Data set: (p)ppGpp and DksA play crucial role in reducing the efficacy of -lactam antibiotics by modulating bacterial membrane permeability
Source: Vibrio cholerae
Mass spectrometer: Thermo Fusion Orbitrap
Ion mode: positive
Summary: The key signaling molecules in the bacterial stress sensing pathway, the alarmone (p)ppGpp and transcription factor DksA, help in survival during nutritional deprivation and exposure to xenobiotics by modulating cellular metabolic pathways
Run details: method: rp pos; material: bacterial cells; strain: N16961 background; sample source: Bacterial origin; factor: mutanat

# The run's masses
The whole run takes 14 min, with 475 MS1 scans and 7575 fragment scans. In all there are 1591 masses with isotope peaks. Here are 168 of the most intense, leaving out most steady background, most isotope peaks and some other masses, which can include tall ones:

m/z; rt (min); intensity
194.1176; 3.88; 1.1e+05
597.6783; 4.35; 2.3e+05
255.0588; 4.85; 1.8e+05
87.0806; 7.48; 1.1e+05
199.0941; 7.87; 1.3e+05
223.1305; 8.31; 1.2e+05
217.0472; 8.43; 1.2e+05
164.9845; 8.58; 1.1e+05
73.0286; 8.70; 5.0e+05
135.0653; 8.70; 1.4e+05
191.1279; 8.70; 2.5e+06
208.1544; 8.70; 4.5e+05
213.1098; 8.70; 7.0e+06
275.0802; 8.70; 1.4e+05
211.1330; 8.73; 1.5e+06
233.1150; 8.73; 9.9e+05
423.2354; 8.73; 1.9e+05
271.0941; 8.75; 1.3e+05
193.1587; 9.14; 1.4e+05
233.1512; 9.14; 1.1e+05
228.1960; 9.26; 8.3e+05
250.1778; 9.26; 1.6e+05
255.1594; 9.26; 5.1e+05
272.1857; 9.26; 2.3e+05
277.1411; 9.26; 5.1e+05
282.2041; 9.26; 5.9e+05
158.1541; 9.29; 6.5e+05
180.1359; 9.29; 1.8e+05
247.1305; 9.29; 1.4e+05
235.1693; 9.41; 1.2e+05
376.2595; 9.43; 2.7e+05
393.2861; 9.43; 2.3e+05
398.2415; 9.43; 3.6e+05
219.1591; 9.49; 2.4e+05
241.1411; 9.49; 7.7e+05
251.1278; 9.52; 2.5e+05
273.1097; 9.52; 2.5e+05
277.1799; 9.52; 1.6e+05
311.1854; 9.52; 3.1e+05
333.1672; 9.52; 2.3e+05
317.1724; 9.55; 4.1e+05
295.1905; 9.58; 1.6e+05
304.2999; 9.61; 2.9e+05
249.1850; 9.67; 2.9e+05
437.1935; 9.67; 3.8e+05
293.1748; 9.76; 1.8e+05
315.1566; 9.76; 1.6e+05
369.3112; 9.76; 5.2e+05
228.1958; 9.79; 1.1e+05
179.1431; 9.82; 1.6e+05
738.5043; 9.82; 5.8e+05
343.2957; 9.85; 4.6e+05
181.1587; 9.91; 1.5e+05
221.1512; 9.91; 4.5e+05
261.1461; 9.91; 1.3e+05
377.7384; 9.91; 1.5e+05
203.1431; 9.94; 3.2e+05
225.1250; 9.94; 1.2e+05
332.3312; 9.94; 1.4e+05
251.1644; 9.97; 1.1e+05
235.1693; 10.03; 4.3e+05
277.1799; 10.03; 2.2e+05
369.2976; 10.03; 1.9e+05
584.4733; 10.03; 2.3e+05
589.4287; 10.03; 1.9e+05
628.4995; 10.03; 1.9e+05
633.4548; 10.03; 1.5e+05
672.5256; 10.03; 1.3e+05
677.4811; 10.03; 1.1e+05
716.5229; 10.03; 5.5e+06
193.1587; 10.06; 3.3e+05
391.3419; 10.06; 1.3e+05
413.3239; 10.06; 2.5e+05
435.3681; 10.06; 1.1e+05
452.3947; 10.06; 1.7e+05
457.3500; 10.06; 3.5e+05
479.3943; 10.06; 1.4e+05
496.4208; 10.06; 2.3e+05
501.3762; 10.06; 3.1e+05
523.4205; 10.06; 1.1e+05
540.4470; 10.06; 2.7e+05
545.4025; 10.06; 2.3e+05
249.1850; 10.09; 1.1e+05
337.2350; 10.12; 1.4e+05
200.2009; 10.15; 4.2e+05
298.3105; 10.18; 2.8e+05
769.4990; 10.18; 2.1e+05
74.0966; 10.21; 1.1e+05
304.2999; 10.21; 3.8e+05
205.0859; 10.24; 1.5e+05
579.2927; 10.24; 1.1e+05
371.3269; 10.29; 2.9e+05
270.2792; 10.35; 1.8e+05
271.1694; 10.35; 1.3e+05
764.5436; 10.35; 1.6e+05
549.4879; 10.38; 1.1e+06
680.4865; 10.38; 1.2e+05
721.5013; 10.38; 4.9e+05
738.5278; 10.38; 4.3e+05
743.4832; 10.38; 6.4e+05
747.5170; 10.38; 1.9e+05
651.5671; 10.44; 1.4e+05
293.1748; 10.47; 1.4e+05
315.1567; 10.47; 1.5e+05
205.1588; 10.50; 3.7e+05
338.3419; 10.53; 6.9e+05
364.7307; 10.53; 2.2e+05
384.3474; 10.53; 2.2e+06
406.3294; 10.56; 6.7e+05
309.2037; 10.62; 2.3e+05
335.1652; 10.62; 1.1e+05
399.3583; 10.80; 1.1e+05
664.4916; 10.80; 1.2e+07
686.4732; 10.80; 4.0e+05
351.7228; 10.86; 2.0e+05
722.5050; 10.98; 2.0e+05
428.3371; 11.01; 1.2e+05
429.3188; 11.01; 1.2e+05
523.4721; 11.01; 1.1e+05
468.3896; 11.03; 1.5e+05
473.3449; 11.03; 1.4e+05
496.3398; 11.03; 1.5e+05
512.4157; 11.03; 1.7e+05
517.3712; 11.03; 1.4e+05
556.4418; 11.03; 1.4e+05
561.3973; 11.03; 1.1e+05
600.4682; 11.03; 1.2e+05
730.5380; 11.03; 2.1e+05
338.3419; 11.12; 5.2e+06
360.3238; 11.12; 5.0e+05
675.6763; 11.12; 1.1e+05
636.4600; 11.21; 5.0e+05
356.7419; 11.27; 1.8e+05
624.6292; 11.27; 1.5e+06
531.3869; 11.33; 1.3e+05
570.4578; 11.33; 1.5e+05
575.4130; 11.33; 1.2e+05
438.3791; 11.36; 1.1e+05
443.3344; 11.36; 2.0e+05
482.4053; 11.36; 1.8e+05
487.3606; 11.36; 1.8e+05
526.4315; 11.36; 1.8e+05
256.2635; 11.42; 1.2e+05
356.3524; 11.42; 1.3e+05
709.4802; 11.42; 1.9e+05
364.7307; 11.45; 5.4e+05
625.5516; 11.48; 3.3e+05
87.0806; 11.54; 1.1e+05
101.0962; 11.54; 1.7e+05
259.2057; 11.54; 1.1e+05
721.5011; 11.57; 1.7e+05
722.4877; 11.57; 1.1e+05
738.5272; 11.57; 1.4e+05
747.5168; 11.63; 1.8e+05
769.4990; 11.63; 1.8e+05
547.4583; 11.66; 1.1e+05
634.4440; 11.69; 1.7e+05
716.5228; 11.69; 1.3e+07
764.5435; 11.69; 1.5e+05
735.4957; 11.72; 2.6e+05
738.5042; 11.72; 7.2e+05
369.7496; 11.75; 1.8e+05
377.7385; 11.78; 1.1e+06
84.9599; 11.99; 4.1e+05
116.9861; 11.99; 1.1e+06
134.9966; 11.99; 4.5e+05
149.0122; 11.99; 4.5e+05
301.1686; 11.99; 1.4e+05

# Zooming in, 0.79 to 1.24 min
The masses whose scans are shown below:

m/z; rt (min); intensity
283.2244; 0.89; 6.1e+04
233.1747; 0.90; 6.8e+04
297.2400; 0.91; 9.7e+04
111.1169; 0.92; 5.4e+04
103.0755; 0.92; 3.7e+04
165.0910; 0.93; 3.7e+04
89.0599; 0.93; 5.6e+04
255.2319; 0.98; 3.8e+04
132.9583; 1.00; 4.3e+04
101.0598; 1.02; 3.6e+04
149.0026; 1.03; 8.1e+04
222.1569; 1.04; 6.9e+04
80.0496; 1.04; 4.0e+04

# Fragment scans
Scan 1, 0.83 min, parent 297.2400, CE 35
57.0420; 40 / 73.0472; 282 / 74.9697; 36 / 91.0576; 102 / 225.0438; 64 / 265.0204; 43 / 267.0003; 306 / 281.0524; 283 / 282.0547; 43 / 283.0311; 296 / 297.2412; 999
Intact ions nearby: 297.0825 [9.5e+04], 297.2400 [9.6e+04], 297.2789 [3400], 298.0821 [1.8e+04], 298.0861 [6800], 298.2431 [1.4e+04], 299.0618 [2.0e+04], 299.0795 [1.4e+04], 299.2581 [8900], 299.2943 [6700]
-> The ion is C16H34NaO3+. Another ion of the same compound would help confirm this. Much of the strong signal is not assigned to this ion. The spectrum may be mixed.

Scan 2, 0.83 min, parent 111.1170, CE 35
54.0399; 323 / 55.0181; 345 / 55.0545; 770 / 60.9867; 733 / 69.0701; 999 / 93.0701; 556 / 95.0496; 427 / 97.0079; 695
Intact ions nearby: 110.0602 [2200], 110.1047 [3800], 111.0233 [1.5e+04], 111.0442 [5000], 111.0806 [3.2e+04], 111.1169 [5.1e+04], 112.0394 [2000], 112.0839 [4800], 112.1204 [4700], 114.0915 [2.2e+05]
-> The ion is C8H15+. The spectrum may be mixed.

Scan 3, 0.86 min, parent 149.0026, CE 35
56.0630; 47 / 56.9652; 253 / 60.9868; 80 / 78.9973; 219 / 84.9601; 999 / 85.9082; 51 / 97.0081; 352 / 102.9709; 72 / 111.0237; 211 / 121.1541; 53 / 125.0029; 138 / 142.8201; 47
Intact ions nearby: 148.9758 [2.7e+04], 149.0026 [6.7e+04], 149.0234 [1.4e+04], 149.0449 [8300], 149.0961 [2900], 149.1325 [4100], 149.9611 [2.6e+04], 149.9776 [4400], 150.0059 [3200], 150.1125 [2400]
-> Reads as calcium adduct ion (CaC5H5N2O+). (p = 0.70)

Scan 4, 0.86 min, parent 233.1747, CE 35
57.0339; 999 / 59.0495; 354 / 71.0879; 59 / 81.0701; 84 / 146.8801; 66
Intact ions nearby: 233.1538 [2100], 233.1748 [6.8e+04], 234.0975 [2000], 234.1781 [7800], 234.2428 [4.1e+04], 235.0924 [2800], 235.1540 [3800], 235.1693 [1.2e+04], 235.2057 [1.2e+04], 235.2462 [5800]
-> The ion is C12H25O4+. (p = 0.98).
Peaks: 81.0701 C6H9+; 59.0495 C3H7O+; 57.0339 C3H5O+
Structure candidates, most likely first: C=CCOCC(C)OCC(C)OCC(C)O as [M+H]+ 0.05; Tetrapropylene glycol, CC(O)COC(C)COC(C)COC(C)CO as [M+H-H2O]+ 0.05; something else 0.90

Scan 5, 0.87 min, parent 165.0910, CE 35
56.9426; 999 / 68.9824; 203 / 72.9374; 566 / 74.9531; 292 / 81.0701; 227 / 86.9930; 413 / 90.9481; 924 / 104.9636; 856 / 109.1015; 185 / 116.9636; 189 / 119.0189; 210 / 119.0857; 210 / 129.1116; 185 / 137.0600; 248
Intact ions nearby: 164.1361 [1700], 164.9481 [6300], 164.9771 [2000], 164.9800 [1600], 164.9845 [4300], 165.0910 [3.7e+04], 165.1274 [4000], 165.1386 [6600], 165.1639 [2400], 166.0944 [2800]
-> Best ion formula, uncertain: C10H13O2+. Much of the strong signal is not assigned to this ion.

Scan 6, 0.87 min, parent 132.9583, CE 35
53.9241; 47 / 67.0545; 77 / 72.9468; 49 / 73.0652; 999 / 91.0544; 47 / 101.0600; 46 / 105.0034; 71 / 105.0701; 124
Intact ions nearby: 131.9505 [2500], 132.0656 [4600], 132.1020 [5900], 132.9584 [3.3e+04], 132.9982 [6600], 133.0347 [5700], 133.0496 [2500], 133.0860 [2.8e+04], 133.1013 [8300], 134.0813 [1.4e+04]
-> No formula scored well. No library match. The spectrum may be mixed.

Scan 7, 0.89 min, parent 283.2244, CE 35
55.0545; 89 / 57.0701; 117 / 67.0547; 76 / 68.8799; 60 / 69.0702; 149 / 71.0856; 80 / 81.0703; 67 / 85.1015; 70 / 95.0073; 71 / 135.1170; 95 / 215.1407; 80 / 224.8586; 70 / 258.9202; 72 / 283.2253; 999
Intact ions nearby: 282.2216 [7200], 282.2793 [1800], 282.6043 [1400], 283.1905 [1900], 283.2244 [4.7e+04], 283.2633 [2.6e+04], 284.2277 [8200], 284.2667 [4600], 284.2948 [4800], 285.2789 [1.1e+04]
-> Ion C15H32NaO3+, likely [M+Na]+ of C15H32O3; structure open. (p = 0.90). Likely class: Organooxygen compounds. Another ion of the same compound would help confirm this.
Peaks: 283.2253 C15H32NaO3+ precursor; 135.1170 C10H15+; 85.1015 C6H13+; 81.0703 C6H9+; 71.0856 C5H11+; 69.0702 C5H9+; 67.0547 C5H7+; 57.0701 C4H9+; 55.0545 C4H7+

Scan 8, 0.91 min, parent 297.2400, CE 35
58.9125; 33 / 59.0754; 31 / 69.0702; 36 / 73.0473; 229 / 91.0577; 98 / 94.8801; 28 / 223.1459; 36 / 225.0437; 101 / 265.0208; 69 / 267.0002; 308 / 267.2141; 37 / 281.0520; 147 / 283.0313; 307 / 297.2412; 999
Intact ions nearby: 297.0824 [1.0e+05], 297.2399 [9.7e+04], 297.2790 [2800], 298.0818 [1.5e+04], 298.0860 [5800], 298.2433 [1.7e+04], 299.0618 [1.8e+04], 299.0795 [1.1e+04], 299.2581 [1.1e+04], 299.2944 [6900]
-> The ion is C16H34NaO3+. Another ion of the same compound would help confirm this. Much of the strong signal is not assigned to this ion. The spectrum may be mixed.

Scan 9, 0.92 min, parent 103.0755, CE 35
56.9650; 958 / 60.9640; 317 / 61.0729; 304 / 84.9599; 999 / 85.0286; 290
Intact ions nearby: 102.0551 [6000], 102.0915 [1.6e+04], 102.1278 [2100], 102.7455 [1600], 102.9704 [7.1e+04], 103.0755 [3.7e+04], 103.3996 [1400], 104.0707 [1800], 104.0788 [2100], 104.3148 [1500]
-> Best ion formula, uncertain: C5H11O2+. A better scan would help confirm this. Much of the strong signal is not assigned to this ion. The spectrum may be mixed.

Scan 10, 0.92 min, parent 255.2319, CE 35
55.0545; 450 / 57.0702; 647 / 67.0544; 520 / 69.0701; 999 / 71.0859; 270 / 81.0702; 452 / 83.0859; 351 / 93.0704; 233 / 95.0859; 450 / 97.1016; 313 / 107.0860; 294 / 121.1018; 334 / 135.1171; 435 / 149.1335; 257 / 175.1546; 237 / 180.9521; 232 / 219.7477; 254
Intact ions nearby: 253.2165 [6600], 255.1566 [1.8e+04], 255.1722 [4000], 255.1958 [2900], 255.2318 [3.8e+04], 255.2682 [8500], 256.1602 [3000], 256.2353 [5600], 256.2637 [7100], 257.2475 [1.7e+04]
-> The ion is C16H31O2+. (p = 1.00).
Peaks: 135.1171 C10H15+; 121.1018 C9H13+; 107.0860 C8H11+; 97.1016 C7H13+; 95.0859 C7H11+; 93.0704 C7H9+; 83.0859 C6H11+; 81.0702 C6H9+; 71.0859 C5H11+; 69.0701 C5H9+; 67.0544 C5H7+; 57.0702 C4H9+; 55.0545 C4H7+

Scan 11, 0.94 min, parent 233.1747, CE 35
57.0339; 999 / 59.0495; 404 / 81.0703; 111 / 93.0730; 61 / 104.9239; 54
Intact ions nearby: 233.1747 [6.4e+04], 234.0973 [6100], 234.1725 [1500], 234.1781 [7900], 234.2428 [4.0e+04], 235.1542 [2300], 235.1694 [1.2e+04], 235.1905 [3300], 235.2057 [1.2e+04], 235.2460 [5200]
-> The ion is C12H25O4+. (p = 0.98).
Peaks: 81.0703 C6H9+; 59.0495 C3H7O+; 57.0339 C3H5O+
Structure candidates, most likely first: C=CCOCC(C)OCC(C)OCC(C)O as [M+H]+ 0.05; Tetrapropylene glycol, CC(O)COC(C)COC(C)COC(C)CO as [M+H-H2O]+ 0.05; something else 0.90

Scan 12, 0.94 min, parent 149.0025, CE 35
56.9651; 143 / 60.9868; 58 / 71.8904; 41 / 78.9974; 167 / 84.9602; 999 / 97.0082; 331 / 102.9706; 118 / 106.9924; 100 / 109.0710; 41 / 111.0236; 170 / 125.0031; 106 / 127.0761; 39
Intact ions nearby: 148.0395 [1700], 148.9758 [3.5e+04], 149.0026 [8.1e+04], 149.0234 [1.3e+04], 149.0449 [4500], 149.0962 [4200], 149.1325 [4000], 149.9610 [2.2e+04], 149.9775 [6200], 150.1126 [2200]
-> Reads as calcium adduct ion (CaC5H5N2O+). (p = 0.70)

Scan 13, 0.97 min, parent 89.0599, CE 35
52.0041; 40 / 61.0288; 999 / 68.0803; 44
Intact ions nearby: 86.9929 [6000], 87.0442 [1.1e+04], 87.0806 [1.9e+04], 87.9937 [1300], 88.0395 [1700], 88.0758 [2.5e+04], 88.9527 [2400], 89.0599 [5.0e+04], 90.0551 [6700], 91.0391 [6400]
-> The ion is C4H9O2+. (p = 1.00).
Peaks: 61.0288 C2H5O2+ loss of C2H4

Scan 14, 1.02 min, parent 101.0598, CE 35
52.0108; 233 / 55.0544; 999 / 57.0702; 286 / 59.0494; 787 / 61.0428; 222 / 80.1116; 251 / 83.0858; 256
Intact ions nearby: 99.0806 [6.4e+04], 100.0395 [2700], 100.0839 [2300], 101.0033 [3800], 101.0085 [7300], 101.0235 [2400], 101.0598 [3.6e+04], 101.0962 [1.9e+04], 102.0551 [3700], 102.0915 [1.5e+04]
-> Ion C5H9O2+, likely [M+H]+ of C5H8O2; structure open. (p = 0.96).
Peaks: 59.0494 C3H7O+ loss of C2H2O; 57.0702 C4H9+ loss of CO2; 55.0544 C4H7+ loss of CH2O2
Structure candidates for C5H8O2 [M+H]+, most likely first: Acetylacetone, CC(=O)CC(C)=O 0.44; CCC(=O)C(C)=O 0.14; Isopropenyl acetate, C=C(C)OC(C)=O 0.09; something else 0.33

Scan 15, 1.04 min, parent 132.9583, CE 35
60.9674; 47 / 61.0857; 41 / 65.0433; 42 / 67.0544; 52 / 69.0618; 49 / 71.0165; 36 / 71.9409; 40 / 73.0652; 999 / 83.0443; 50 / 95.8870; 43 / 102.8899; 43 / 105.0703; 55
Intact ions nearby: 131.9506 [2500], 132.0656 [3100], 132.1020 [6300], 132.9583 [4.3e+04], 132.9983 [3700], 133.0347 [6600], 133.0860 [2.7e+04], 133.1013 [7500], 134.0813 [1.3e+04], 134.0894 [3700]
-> No formula scored well. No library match. The spectrum may be mixed.

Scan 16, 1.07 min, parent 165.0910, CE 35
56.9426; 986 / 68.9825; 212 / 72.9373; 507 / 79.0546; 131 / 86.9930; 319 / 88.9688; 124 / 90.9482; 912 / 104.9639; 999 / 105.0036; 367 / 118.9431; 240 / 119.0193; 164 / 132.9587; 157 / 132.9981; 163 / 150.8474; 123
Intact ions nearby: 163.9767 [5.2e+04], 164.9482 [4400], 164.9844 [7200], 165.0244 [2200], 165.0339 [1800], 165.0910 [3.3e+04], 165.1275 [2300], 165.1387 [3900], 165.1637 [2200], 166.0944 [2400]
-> Best ion formula, uncertain: C10H13O2+. Much of the strong signal is not assigned to this ion.

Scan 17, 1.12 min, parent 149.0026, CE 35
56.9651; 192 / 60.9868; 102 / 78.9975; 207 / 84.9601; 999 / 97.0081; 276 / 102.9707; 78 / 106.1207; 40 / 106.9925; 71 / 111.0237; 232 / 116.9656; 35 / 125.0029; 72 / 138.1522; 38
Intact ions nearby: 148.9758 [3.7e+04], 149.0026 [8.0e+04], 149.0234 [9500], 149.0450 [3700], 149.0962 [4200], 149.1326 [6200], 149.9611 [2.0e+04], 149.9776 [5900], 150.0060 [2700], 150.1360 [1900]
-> Reads as calcium adduct ion (CaC5H5N2O+). (p = 0.70)

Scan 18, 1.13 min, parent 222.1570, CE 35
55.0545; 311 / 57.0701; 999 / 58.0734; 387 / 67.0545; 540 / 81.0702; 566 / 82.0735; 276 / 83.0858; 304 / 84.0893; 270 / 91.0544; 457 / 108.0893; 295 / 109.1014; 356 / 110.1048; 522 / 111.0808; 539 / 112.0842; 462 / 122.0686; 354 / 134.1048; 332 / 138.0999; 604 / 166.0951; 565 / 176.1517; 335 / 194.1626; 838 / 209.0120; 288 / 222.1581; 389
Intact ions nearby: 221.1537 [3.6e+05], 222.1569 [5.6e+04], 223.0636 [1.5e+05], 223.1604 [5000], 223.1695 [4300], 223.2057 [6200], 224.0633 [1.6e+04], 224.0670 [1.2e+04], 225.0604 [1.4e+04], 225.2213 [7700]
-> The ion is C14H21O2+. What was isolated is the M+1 isotope of that ion.

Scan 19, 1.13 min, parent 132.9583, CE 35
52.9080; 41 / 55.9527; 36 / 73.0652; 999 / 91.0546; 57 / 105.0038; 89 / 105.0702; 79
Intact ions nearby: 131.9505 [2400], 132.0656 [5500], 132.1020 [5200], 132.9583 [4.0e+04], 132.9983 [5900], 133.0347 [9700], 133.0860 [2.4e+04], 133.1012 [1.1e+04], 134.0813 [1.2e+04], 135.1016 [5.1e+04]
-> No formula scored well. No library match. The spectrum may be mixed.

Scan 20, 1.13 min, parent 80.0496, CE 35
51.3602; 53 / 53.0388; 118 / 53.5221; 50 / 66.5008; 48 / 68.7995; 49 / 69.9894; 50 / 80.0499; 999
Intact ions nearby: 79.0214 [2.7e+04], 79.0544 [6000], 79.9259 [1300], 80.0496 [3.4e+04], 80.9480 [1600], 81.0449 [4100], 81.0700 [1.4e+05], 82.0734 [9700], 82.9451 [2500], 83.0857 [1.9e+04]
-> The ion is C5H6N+. A better scan would help confirm this.

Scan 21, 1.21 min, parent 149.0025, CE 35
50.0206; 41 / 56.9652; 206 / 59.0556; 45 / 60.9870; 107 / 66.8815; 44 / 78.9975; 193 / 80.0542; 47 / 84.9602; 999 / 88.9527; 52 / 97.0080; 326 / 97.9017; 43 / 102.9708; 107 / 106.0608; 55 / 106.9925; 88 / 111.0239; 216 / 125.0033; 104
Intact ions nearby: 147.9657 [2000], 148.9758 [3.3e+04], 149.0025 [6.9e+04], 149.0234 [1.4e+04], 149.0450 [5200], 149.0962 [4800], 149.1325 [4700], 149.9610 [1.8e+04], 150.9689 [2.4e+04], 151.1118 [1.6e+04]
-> Reads as calcium adduct ion (CaC5H5N2O+). (p = 0.70)

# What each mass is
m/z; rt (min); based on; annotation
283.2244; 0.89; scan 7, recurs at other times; probably C15H32O3 [M+Na]+ (perhaps background, or a peak's tail)
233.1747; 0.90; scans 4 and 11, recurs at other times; C12H25O4+ (perhaps background, or a peak's tail)
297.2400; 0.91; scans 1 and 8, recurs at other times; probably C16H34NaO3+ (the spectrum may be mixed) (perhaps background, or a peak's tail)
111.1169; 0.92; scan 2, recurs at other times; probably C8H15+ (the spectrum may be mixed) (perhaps background, or a peak's tail)
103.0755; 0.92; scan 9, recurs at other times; tentatively C5H11O2+ (the spectrum may be mixed) (perhaps background, or a peak's tail)
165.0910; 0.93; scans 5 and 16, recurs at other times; tentatively C10H13O2+ (the spectrum may be mixed) (perhaps background, or a peak's tail)
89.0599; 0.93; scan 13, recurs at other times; C4H9O2+ (perhaps background, or a peak's tail)
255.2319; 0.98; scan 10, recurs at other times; C16H31O2+ (perhaps background, or a peak's tail)
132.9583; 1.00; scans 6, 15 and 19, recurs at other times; unlabelled (perhaps background, or a peak's tail)
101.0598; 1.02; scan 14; probably C5H8O2 [M+H]+
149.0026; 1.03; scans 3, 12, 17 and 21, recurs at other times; probably a calcium adduct ion (perhaps background, or a peak's tail)
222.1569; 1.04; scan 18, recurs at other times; perhaps an isotope peak of C14H21O2+ (perhaps background, or a peak's tail)
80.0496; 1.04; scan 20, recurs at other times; probably C5H6N+ (perhaps background, or a peak's tail)